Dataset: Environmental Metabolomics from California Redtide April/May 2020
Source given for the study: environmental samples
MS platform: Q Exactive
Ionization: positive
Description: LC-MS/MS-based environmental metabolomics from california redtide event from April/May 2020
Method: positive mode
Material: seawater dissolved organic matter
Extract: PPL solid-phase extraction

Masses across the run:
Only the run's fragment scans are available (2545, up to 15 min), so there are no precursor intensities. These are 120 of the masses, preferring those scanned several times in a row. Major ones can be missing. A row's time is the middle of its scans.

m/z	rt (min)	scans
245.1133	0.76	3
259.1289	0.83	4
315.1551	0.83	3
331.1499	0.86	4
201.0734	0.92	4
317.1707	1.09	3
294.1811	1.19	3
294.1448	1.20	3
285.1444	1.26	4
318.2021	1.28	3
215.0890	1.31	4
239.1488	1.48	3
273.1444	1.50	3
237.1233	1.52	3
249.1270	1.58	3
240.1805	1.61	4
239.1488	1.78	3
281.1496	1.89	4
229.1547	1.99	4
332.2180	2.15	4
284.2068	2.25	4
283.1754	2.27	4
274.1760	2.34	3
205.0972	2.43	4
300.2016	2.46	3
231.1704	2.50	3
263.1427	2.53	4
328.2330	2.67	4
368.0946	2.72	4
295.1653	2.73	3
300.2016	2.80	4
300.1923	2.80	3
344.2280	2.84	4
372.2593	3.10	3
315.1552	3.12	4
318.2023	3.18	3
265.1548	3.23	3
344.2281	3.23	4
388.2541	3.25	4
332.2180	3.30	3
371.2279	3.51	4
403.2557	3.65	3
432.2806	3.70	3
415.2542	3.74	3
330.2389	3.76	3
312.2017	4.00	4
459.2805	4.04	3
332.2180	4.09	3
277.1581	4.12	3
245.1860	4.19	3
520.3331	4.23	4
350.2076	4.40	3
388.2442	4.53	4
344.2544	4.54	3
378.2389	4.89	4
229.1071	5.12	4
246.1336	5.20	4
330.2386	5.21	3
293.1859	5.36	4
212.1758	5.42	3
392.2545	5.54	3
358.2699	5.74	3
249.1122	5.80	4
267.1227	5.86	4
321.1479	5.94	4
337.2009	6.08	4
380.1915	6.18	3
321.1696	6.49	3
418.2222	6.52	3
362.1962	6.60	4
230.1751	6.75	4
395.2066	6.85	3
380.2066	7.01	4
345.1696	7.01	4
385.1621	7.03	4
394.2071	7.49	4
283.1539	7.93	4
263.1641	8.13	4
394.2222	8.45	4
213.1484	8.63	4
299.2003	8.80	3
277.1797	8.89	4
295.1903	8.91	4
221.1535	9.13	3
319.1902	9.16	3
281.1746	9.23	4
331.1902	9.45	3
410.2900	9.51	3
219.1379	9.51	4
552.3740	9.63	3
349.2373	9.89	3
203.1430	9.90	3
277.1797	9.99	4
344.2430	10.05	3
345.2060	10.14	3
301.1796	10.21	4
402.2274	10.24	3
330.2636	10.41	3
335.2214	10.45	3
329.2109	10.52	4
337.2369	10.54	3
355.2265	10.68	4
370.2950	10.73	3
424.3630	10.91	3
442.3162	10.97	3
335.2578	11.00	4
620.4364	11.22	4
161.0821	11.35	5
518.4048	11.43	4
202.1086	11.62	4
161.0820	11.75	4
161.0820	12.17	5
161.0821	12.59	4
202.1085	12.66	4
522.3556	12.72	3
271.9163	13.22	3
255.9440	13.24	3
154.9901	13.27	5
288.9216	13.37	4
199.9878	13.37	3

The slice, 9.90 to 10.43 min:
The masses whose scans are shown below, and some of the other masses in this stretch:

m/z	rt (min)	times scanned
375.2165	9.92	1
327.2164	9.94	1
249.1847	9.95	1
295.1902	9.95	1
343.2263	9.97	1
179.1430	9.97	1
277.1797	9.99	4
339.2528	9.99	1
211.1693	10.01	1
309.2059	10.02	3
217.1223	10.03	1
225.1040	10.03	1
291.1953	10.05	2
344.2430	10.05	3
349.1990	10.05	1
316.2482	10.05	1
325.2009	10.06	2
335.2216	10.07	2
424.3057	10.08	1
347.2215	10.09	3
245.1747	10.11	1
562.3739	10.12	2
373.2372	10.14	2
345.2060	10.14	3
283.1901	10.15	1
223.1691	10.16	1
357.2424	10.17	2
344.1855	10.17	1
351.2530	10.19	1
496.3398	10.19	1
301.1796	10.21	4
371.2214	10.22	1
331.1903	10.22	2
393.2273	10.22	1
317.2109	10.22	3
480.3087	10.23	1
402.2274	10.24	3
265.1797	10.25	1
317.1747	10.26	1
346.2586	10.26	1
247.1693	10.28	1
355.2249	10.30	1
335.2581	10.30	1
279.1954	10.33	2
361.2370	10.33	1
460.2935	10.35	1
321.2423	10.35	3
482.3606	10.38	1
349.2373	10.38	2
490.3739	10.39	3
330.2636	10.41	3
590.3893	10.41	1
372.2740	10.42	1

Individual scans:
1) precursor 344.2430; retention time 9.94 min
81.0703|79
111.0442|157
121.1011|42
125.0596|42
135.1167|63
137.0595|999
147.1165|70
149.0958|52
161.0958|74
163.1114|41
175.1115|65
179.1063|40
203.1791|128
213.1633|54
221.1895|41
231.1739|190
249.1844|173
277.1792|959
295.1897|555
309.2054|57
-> Ion C18H34NO5+, likely [M+NH4]+ of C18H30O5; structure open. Estimated probability 0.99.
Fragment ions: m/z 309.2054 C18H29O4+ | m/z 295.1897 C17H27O4+ | m/z 277.1792 C17H25O3+ | m/z 249.1844 C16H25O2+ | m/z 231.1739 C16H23O+ | m/z 221.1895 C15H25O+ | m/z 213.1633 C16H21+ | m/z 203.1791 C15H23+ | m/z 179.1063 C11H15O2+ | m/z 175.1115 C12H15O+ | m/z 163.1114 C11H15O+ | m/z 161.0958 C11H13O+ | m/z 149.0958 C10H13O+ | m/z 147.1165 C11H15+ | m/z 137.0595 C8H9O2+ | m/z 135.1167 C10H15+ | m/z 125.0596 C7H9O2+ | m/z 111.0442 C6H7O2+ | m/z 81.0703 C6H9+
Chance of each structure for C18H30O5 [M+NH4]+: 11-(2-methoxy-3,4-dimethyl-5-oxofuran-2-yl)undecanoic acid, COC1(CCCCCCCCCCC(=O)O)OC(=O)C(C)=C1C, p=0.21 | COC(=O)CCCCCCCCCCC1(O)OC(=O)C(C)=C1C, p=0.05 | methyl 13-oxo-13-(2-oxooxolan-3-yl)tridecanoate, COC(=O)CCCCCCCCCCCC(=O)C1CCOC1=O, p=0.04 | something else, p=0.70

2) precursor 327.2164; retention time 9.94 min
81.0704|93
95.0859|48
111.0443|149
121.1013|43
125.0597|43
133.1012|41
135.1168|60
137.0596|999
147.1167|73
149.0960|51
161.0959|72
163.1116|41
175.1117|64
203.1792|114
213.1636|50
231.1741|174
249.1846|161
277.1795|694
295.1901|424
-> The ion is C18H31O5+. Estimated probability 0.98.
Fragment ions: m/z 295.1901 C17H27O4+ | m/z 277.1795 C17H25O3+ | m/z 249.1846 C16H25O2+ | m/z 231.1741 C16H23O+ | m/z 213.1636 C16H21+ | m/z 203.1792 C15H23+ | m/z 175.1117 C12H15O+ | m/z 163.1116 C11H15O+ | m/z 161.0959 C11H13O+ | m/z 149.0960 C10H13O+ | m/z 147.1167 C11H15+ | m/z 137.0596 C8H9O2+ | m/z 135.1168 C10H15+ | m/z 125.0597 C7H9O2+ | m/z 111.0443 C6H7O2+ | m/z 95.0859 C7H11+ | m/z 81.0704 C6H9+

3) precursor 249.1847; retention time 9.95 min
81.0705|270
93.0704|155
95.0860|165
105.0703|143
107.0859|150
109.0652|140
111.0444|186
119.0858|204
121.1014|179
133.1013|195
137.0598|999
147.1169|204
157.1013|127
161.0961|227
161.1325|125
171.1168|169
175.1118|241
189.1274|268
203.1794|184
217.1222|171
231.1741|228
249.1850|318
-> The ion is C16H25O2+. Estimated probability 0.99.
Fragment ions: m/z 249.1850 precursor | m/z 231.1741 C16H23O+ | m/z 203.1794 C15H23+ | m/z 189.1274 C13H17O+ | m/z 175.1118 C12H15O+ | m/z 171.1168 C13H15+ | m/z 161.1325 C12H17+ | m/z 161.0961 C11H13O+ | m/z 147.1169 C11H15+ | m/z 137.0598 C8H9O2+ | m/z 119.0858 C9H11+ | m/z 111.0444 C6H7O2+ | m/z 109.0652 C7H9O+ | m/z 107.0859 C8H11+ | m/z 105.0703 C8H9+ | m/z 95.0860 C7H11+ | m/z 93.0704 C7H9+ | m/z 81.0705 C6H9+

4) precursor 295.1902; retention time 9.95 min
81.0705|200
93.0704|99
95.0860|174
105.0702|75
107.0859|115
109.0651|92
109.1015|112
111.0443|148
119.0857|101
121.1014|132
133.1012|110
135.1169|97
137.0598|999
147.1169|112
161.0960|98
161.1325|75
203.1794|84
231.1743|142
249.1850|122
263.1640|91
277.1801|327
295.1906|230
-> The ion is C17H27O4+. Estimated probability 0.99.
Fragment ions: m/z 295.1906 precursor | m/z 277.1801 C17H25O3+ | m/z 263.1640 C16H23O3+ | m/z 249.1850 C16H25O2+ | m/z 231.1743 C16H23O+ | m/z 203.1794 C15H23+ | m/z 161.1325 C12H17+ | m/z 161.0960 C11H13O+ | m/z 147.1169 C11H15+ | m/z 137.0598 C8H9O2+ | m/z 135.1169 C10H15+ | m/z 119.0857 C9H11+ | m/z 111.0443 C6H7O2+ | m/z 109.1015 C8H13+ | m/z 109.0651 C7H9O+ | m/z 107.0859 C8H11+ | m/z 105.0702 C8H9+ | m/z 95.0860 C7H11+ | m/z 93.0704 C7H9+ | m/z 81.0705 C6H9+

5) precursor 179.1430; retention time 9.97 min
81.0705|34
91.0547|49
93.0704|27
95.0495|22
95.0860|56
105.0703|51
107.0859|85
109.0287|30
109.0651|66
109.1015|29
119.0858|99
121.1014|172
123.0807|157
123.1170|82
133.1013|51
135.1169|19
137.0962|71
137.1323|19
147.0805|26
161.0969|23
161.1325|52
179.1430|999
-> Ion C12H19O+, likely [M+H]+ of C12H18O; structure open. Estimated probability 0.78.
Fragment ions: m/z 179.1430 precursor | m/z 161.1325 C12H17+ | m/z 137.1323 C10H17+ | m/z 137.0962 C9H13O+ | m/z 135.1169 C10H15+ | m/z 123.1170 C9H15+ | m/z 119.0858 C9H11+ | m/z 109.1015 C8H13+ | m/z 109.0651 C7H9O+ | m/z 107.0859 C8H11+ | m/z 105.0703 C8H9+ | m/z 95.0860 C7H11+ | m/z 95.0495 C6H7O+ | m/z 93.0704 C7H9+ | m/z 91.0547 C7H7+ | m/z 81.0705 C6H9+

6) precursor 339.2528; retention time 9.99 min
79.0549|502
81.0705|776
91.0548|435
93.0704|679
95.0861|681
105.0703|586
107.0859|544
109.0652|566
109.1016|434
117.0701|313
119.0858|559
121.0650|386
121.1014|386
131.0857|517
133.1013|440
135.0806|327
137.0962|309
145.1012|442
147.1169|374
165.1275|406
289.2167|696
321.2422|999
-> Tentatively aphidicolin, CC1(CO)C(O)CCC2(C)C1CCC1CC3CC12CCC3(O)CO (C20H34O4, [M+H]+). Estimated probability 0.60.
Fragment ions: m/z 321.2422 C20H33O3+ | m/z 289.2167 C19H29O2+ | m/z 165.1275 C11H17O+ | m/z 147.1169 C11H15+ | m/z 137.0962 C9H13O+ | m/z 121.0650 C8H9O+ | m/z 119.0858 C9H11+ | m/z 117.0701 C9H9+ | m/z 109.1016 C8H13+ | m/z 109.0652 C7H9O+ | m/z 107.0859 C8H11+ | m/z 105.0703 C8H9+ | m/z 95.0861 C7H11+ | m/z 93.0704 C7H9+ | m/z 91.0548 C7H7+ | m/z 81.0705 C6H9+ | m/z 79.0549 C6H7+
Chance of each structure for C20H34O4 [M+H]+: aphidicolin, CC1(CO)C(O)CCC2(C)C1CCC1CC3CC12CCC3(O)CO, p=0.60 | something else, p=0.40

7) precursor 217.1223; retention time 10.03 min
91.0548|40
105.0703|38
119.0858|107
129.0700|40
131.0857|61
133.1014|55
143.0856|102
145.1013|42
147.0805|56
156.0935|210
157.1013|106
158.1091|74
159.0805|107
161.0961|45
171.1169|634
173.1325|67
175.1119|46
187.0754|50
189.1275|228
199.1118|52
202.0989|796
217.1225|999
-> The ion is C14H17O2+. Estimated probability 0.99.
Fragment ions: m/z 217.1225 precursor | m/z 202.0989 C13H14O2+• | m/z 199.1118 C14H15O+ | m/z 189.1275 C13H17O+ | m/z 187.0754 C12H11O2+ | m/z 175.1119 C12H15O+ | m/z 173.1325 C13H17+ | m/z 171.1169 C13H15+ | m/z 161.0961 C11H13O+ | m/z 159.0805 C11H11O+ | m/z 157.1013 C12H13+ | m/z 156.0935 C12H12+• | m/z 147.0805 C10H11O+ | m/z 143.0856 C11H11+ | m/z 129.0700 C10H9+ | m/z 119.0858 C9H11+ | m/z 105.0703 C8H9+ | m/z 91.0548 C7H7+

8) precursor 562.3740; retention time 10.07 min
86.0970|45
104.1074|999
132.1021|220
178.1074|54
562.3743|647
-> Tentatively LDGCC 22:6, CCC=CCC=CCC=CCC=CCC=CCC=CCCC(=O)OCC(O)COC(OCC[N+](C)(C)C)C(=O)[O-] or a related isomer (C32H51NO7, [M+H]+). Estimated probability 0.67. Likely class: Glycerolipids.
Fragment ions: m/z 562.3743 precursor | m/z 178.1074 C7H16NO4+ | m/z 132.1021 C6H14NO2+ | m/z 104.1074 C5H14NO+ | m/z 86.0970 C5H12N+

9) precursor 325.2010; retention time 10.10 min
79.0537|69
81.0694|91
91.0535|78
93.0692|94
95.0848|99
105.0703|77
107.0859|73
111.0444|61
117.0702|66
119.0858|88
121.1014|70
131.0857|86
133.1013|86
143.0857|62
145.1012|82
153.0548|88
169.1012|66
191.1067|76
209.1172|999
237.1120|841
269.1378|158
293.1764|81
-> Ion C18H29O5+, likely [M+H]+ of C18H28O5; structure open. Estimated probability 0.85.
Fragment ions: m/z 269.1378 C14H21O5+ | m/z 237.1120 C13H17O4+ | m/z 209.1172 C12H17O3+ | m/z 191.1067 C12H15O2+ | m/z 169.1012 C13H13+ | m/z 153.0548 C8H9O3+ | m/z 143.0857 C11H11+ | m/z 119.0858 C9H11+ | m/z 117.0702 C9H9+ | m/z 111.0444 C6H7O2+ | m/z 107.0859 C8H11+ | m/z 105.0703 C8H9+ | m/z 95.0848 C7H11+ | m/z 93.0692 C7H9+ | m/z 91.0535 C7H7+ | m/z 81.0694 C6H9+ | m/z 79.0537 C6H7+

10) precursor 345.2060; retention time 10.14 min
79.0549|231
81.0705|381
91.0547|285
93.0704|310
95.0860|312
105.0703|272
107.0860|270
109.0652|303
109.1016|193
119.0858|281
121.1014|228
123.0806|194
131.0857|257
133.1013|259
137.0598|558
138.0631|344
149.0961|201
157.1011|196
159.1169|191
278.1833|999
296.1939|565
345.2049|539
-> The ion is C21H29O4+. Estimated probability 0.99.
Fragment ions: m/z 345.2049 precursor | m/z 159.1169 C12H15+ | m/z 157.1011 C12H13+ | m/z 149.0961 C10H13O+ | m/z 137.0598 C8H9O2+ | m/z 119.0858 C9H11+ | m/z 109.1016 C8H13+ | m/z 109.0652 C7H9O+ | m/z 107.0860 C8H11+ | m/z 105.0703 C8H9+ | m/z 95.0860 C7H11+ | m/z 93.0704 C7H9+ | m/z 91.0547 C7H7+ | m/z 81.0705 C6H9+ | m/z 79.0549 C6H7+

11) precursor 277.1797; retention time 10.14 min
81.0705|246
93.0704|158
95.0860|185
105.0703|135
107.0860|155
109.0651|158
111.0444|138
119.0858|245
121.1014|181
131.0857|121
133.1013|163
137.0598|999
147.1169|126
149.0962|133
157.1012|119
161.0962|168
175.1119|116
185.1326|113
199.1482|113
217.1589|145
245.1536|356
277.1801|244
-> The ion is C17H25O3+. Estimated probability 1.00.
Fragment ions: m/z 277.1801 precursor | m/z 245.1536 C16H21O2+ | m/z 217.1589 C15H21O+ | m/z 199.1482 C15H19+ | m/z 185.1326 C14H17+ | m/z 175.1119 C12H15O+ | m/z 161.0962 C11H13O+ | m/z 157.1012 C12H13+ | m/z 149.0962 C10H13O+ | m/z 147.1169 C11H15+ | m/z 137.0598 C8H9O2+ | m/z 119.0858 C9H11+ | m/z 111.0444 C6H7O2+ | m/z 109.0651 C7H9O+ | m/z 107.0860 C8H11+ | m/z 105.0703 C8H9+ | m/z 95.0860 C7H11+ | m/z 93.0704 C7H9+ | m/z 81.0705 C6H9+

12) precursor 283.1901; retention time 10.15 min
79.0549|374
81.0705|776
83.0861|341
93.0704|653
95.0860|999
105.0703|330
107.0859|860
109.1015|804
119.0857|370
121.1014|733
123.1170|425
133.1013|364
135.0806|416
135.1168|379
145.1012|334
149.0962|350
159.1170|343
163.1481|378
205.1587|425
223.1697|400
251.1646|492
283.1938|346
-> The ion is C16H27O4+. Estimated probability 1.00.
Fragment ions: m/z 283.1938 precursor | m/z 251.1646 C15H23O3+ | m/z 223.1697 C14H23O2+ | m/z 205.1587 C14H21O+ | m/z 163.1481 C12H19+ | m/z 149.0962 C10H13O+ | m/z 135.1168 C10H15+ | m/z 123.1170 C9H15+ | m/z 119.0857 C9H11+ | m/z 109.1015 C8H13+ | m/z 107.0859 C8H11+ | m/z 105.0703 C8H9+ | m/z 95.0860 C7H11+ | m/z 93.0704 C7H9+ | m/z 83.0861 C6H11+ | m/z 81.0705 C6H9+ | m/z 79.0549 C6H7+

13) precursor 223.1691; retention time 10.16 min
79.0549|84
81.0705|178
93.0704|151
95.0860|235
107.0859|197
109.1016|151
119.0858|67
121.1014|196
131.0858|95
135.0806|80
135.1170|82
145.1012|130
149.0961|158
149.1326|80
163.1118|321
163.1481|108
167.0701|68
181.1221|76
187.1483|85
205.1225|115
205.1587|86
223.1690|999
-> The ion is C14H23O2+. Estimated probability 1.00.
Fragment ions: m/z 223.1690 precursor | m/z 205.1587 C14H21O+ | m/z 187.1483 C14H19+ | m/z 181.1221 C11H17O2+ | m/z 163.1481 C12H19+ | m/z 163.1118 C11H15O+ | m/z 149.1326 C11H17+ | m/z 149.0961 C10H13O+ | m/z 135.1170 C10H15+ | m/z 119.0858 C9H11+ | m/z 109.1016 C8H13+ | m/z 107.0859 C8H11+ | m/z 95.0860 C7H11+ | m/z 93.0704 C7H9+ | m/z 81.0705 C6H9+ | m/z 79.0549 C6H7+

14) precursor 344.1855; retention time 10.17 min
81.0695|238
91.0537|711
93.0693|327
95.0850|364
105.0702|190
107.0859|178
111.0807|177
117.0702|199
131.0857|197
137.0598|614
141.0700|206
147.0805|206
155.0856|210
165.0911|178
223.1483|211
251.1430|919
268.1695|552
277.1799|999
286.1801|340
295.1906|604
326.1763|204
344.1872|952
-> The ion is C20H26NO4+. Estimated probability 0.98.
Fragment ions: m/z 344.1872 precursor | m/z 326.1763 C20H24NO3+ | m/z 286.1801 C18H24NO2+ | m/z 277.1799 C17H25O3+ | m/z 268.1695 C18H22NO+ | m/z 251.1430 C18H19O+ | m/z 223.1483 C17H19+ | m/z 165.0911 C10H13O2+ | m/z 155.0856 C12H11+ | m/z 147.0805 C10H11O+ | m/z 141.0700 C11H9+ | m/z 137.0598 C8H9O2+ | m/z 117.0702 C9H9+ | m/z 111.0807 C7H11O+ | m/z 107.0859 C8H11+ | m/z 105.0702 C8H9+ | m/z 95.0850 C7H11+ | m/z 93.0693 C7H9+ | m/z 91.0537 C7H7+ | m/z 81.0695 C6H9+

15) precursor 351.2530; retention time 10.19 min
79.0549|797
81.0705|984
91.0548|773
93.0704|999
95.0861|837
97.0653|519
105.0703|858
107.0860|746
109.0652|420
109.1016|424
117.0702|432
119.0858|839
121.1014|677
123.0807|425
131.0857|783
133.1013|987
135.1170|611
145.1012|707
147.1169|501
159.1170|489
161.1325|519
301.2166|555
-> The ion is C21H35O4+. Estimated probability 1.00.
Fragment ions: m/z 301.2166 C20H29O2+ | m/z 161.1325 C12H17+ | m/z 159.1170 C12H15+ | m/z 147.1169 C11H15+ | m/z 135.1170 C10H15+ | m/z 119.0858 C9H11+ | m/z 117.0702 C9H9+ | m/z 109.1016 C8H13+ | m/z 109.0652 C7H9O+ | m/z 107.0860 C8H11+ | m/z 105.0703 C8H9+ | m/z 97.0653 C6H9O+ | m/z 95.0861 C7H11+ | m/z 93.0704 C7H9+ | m/z 91.0548 C7H7+ | m/z 81.0705 C6H9+ | m/z 79.0549 C6H7+

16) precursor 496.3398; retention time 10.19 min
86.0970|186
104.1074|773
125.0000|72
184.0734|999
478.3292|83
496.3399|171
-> [M+H]+ of LPC 16:0, C24H50NO7P (rule-based lipid annotation). Branching and the place of the chain on the backbone are not determined.
Fragment ions: m/z 496.3399 precursor | m/z 478.3292 C24H49NO6P+ | m/z 184.0734 C5H15NO4P+ | m/z 125.0000 C2H6O4P+ | m/z 104.1074 C5H14NO+ | m/z 86.0970 C5H12N+

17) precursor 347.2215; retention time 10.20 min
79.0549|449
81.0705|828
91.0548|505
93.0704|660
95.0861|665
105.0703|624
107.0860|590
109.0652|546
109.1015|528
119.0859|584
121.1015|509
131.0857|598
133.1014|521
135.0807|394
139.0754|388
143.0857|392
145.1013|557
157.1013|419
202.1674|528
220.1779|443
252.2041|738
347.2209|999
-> Ion C21H31O4+, likely [M+H]+ of C21H30O4; structure open. Estimated probability 0.85.
Fragment ions: m/z 347.2209 precursor | m/z 157.1013 C12H13+ | m/z 143.0857 C11H11+ | m/z 139.0754 C8H11O2+ | m/z 119.0859 C9H11+ | m/z 109.1015 C8H13+ | m/z 109.0652 C7H9O+ | m/z 107.0860 C8H11+ | m/z 105.0703 C8H9+ | m/z 95.0861 C7H11+ | m/z 93.0704 C7H9+ | m/z 91.0548 C7H7+ | m/z 81.0705 C6H9+ | m/z 79.0549 C6H7+
Chance of each structure for C21H30O4 [M+H]+: Corticosterone, CC12CCC(=O)C=C1CCC1C2C(O)CC2(C)C(C(=O)CO)CCC12, p=0.12 | COC1OCC2(CCc3ccoc3)C(C)CC(O)C13C(C)=CCCC23, p=0.04 | something else, p=0.84

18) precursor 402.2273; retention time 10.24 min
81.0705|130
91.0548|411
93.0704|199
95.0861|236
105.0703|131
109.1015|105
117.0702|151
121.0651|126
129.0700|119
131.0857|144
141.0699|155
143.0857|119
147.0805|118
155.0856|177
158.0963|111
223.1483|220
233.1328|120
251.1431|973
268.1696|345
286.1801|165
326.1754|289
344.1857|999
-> The ion is C23H32NO5+. Estimated probability 0.95.
Fragment ions: m/z 344.1857 C20H26NO4+ | m/z 326.1754 C20H24NO3+ | m/z 286.1801 C18H24NO2+ | m/z 268.1696 C18H22NO+ | m/z 251.1431 C18H19O+ | m/z 223.1483 C17H19+ | m/z 158.0963 C11H12N+ | m/z 155.0856 C12H11+ | m/z 147.0805 C10H11O+ | m/z 143.0857 C11H11+ | m/z 141.0699 C11H9+ | m/z 129.0700 C10H9+ | m/z 121.0651 C8H9O+ | m/z 117.0702 C9H9+ | m/z 109.1015 C8H13+ | m/z 105.0703 C8H9+ | m/z 95.0861 C7H11+ | m/z 93.0704 C7H9+ | m/z 91.0548 C7H7+ | m/z 81.0705 C6H9+

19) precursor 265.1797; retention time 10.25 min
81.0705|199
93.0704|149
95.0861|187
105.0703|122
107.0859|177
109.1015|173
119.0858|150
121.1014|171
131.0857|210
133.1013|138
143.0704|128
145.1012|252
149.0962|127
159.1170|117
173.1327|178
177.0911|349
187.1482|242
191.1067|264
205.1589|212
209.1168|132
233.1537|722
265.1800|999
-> The ion is C16H25O3+. Estimated probability 1.00.
Fragment ions: m/z 265.1800 precursor | m/z 233.1537 C15H21O2+ | m/z 209.1168 C12H17O3+ | m/z 205.1589 C14H21O+ | m/z 191.1067 C12H15O2+ | m/z 187.1482 C14H19+ | m/z 177.0911 C11H13O2+ | m/z 173.1327 C13H17+ | m/z 159.1170 C12H15+ | m/z 149.0962 C10H13O+ | m/z 143.0704 C7H11O3+ | m/z 119.0858 C9H11+ | m/z 109.1015 C8H13+ | m/z 107.0859 C8H11+ | m/z 105.0703 C8H9+ | m/z 95.0861 C7H11+ | m/z 93.0704 C7H9+ | m/z 81.0705 C6H9+

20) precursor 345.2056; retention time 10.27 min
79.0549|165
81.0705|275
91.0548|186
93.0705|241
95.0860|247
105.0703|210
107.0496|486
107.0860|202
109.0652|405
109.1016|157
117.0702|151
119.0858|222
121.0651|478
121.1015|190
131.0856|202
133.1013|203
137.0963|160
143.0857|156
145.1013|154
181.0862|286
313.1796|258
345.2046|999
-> The ion is C21H29O4+. Estimated probability 1.00.
Fragment ions: m/z 345.2046 precursor | m/z 313.1796 C20H25O3+ | m/z 181.0862 C10H13O3+ | m/z 143.0857 C11H11+ | m/z 137.0963 C9H13O+ | m/z 121.0651 C8H9O+ | m/z 119.0858 C9H11+ | m/z 117.0702 C9H9+ | m/z 109.1016 C8H13+ | m/z 109.0652 C7H9O+ | m/z 107.0860 C8H11+ | m/z 107.0496 C7H7O+ | m/z 105.0703 C8H9+ | m/z 95.0860 C7H11+ | m/z 93.0705 C7H9+ | m/z 91.0548 C7H7+ | m/z 81.0705 C6H9+ | m/z 79.0549 C6H7+

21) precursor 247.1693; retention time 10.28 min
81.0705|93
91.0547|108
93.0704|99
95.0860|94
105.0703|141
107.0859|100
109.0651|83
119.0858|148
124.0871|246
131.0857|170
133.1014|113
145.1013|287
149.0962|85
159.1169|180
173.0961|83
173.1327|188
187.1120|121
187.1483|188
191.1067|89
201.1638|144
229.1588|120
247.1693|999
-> The ion is C16H23O2+. Estimated probability 1.00.
Fragment ions: m/z 247.1693 precursor | m/z 229.1588 C16H21O+ | m/z 201.1638 C15H21+ | m/z 191.1067 C12H15O2+ | m/z 187.1483 C14H19+ | m/z 187.1120 C13H15O+ | m/z 173.1327 C13H17+ | m/z 173.0961 C12H13O+ | m/z 159.1169 C12H15+ | m/z 149.0962 C10H13O+ | m/z 119.0858 C9H11+ | m/z 109.0651 C7H9O+ | m/z 107.0859 C8H11+ | m/z 105.0703 C8H9+ | m/z 95.0860 C7H11+ | m/z 93.0704 C7H9+ | m/z 91.0547 C7H7+ | m/z 81.0705 C6H9+

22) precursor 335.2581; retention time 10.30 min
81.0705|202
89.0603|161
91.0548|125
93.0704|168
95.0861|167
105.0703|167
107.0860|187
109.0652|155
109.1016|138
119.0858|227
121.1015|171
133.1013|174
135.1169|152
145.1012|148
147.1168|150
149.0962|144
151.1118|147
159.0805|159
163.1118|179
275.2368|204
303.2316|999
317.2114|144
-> Ion C21H35O3+, likely [M+H]+ of C21H34O3; structure open. Estimated probability 0.85.
Fragment ions: m/z 303.2316 C20H31O2+ | m/z 275.2368 C19H31O+ | m/z 163.1118 C11H15O+ | m/z 159.0805 C11H11O+ | m/z 151.1118 C10H15O+ | m/z 149.0962 C10H13O+ | m/z 147.1168 C11H15+ | m/z 135.1169 C10H15+ | m/z 119.0858 C9H11+ | m/z 109.1016 C8H13+ | m/z 109.0652 C7H9O+ | m/z 107.0860 C8H11+ | m/z 105.0703 C8H9+ | m/z 95.0861 C7H11+ | m/z 93.0704 C7H9+ | m/z 91.0548 C7H7+ | m/z 81.0705 C6H9+

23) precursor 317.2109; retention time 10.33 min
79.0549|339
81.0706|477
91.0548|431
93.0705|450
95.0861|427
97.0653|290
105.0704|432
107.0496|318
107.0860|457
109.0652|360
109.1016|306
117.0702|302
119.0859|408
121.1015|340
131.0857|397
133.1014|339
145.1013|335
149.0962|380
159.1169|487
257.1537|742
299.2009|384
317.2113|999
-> The ion is C20H29O3+. Estimated probability 1.00.
Fragment ions: m/z 317.2113 precursor | m/z 299.2009 C20H27O2+ | m/z 257.1537 C17H21O2+ | m/z 159.1169 C12H15+ | m/z 149.0962 C10H13O+ | m/z 119.0859 C9H11+ | m/z 117.0702 C9H9+ | m/z 109.1016 C8H13+ | m/z 109.0652 C7H9O+ | m/z 107.0860 C8H11+ | m/z 107.0496 C7H7O+ | m/z 105.0704 C8H9+ | m/z 97.0653 C6H9O+ | m/z 95.0861 C7H11+ | m/z 93.0705 C7H9+ | m/z 91.0548 C7H7+ | m/z 81.0706 C6H9+ | m/z 79.0549 C6H7+

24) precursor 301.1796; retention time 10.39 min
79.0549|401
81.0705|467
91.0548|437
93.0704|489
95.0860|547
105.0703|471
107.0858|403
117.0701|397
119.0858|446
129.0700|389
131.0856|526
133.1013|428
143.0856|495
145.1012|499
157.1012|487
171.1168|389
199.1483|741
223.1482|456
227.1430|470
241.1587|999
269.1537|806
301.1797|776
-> The ion is C19H25O3+. Estimated probability 1.00.
Fragment ions: m/z 301.1797 precursor | m/z 269.1537 C18H21O2+ | m/z 241.1587 C17H21O+ | m/z 227.1430 C16H19O+ | m/z 223.1482 C17H19+ | m/z 199.1483 C15H19+ | m/z 171.1168 C13H15+ | m/z 157.1012 C12H13+ | m/z 143.0856 C11H11+ | m/z 129.0700 C10H9+ | m/z 119.0858 C9H11+ | m/z 117.0701 C9H9+ | m/z 107.0858 C8H11+ | m/z 105.0703 C8H9+ | m/z 95.0860 C7H11+ | m/z 93.0704 C7H9+ | m/z 91.0548 C7H7+ | m/z 81.0705 C6H9+ | m/z 79.0549 C6H7+

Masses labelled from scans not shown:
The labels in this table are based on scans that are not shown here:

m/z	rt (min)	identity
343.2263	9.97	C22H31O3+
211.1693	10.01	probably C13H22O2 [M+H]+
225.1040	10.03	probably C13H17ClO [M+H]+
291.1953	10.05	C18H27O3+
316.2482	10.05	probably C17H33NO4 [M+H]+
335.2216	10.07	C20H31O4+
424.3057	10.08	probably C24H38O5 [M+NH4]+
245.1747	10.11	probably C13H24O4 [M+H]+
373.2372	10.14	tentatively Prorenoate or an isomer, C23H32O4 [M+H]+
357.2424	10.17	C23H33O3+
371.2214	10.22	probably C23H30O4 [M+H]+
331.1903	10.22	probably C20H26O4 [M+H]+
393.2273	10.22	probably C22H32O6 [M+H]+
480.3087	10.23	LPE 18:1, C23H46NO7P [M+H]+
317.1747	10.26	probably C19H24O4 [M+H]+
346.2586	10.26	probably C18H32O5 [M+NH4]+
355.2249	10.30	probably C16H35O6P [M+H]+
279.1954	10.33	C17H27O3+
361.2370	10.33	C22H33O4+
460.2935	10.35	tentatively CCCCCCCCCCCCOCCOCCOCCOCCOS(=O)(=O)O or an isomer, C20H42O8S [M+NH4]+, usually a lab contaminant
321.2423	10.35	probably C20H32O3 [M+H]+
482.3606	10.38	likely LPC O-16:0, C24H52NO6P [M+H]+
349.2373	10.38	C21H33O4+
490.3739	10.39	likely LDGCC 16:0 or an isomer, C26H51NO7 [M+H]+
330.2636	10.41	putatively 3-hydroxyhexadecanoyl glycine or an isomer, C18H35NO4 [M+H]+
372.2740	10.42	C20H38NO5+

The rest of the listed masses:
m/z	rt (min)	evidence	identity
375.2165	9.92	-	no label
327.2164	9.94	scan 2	C18H31O5+
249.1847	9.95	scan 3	C16H25O2+
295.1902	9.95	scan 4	C17H27O4+
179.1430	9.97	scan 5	probably C12H18O [M+H]+
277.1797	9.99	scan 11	C17H25O3+
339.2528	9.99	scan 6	tentatively aphidicolin, C20H34O4 [M+H]+
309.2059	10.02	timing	probably [M+H-H2O]+ of the molecule that gives 344.2430 (C18H30O5)
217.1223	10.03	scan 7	C14H17O2+
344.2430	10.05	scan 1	probably C18H30O5 [M+NH4]+
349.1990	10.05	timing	probably [M+Na]+ of the molecule that gives 344.2430 (C18H30O5)
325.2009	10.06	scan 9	probably C18H28O5 [M+H]+
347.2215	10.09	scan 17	probably C21H30O4 [M+H]+
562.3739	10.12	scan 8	tentatively LDGCC 22:6 or an isomer, C32H51NO7 [M+H]+
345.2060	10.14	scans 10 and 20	C21H29O4+
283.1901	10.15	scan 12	C16H27O4+
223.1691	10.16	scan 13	C14H23O2+
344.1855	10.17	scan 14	C20H26NO4+
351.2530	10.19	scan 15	C21H35O4+
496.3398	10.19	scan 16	LPC 16:0, C24H50NO7P [M+H]+
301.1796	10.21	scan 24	C19H25O3+
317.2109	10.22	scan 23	C20H29O3+
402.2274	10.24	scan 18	C23H32NO5+
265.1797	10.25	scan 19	C16H25O3+
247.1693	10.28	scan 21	C16H23O2+
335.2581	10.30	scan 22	probably C21H34O3 [M+H]+
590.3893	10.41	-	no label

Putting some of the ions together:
- At 10.05 min, 3 masses probably come from one molecule, C18H30O5: 344.2430 [M+NH4]+, 349.1990 [M+Na]+ and 309.2059 [M+H-H2O]+.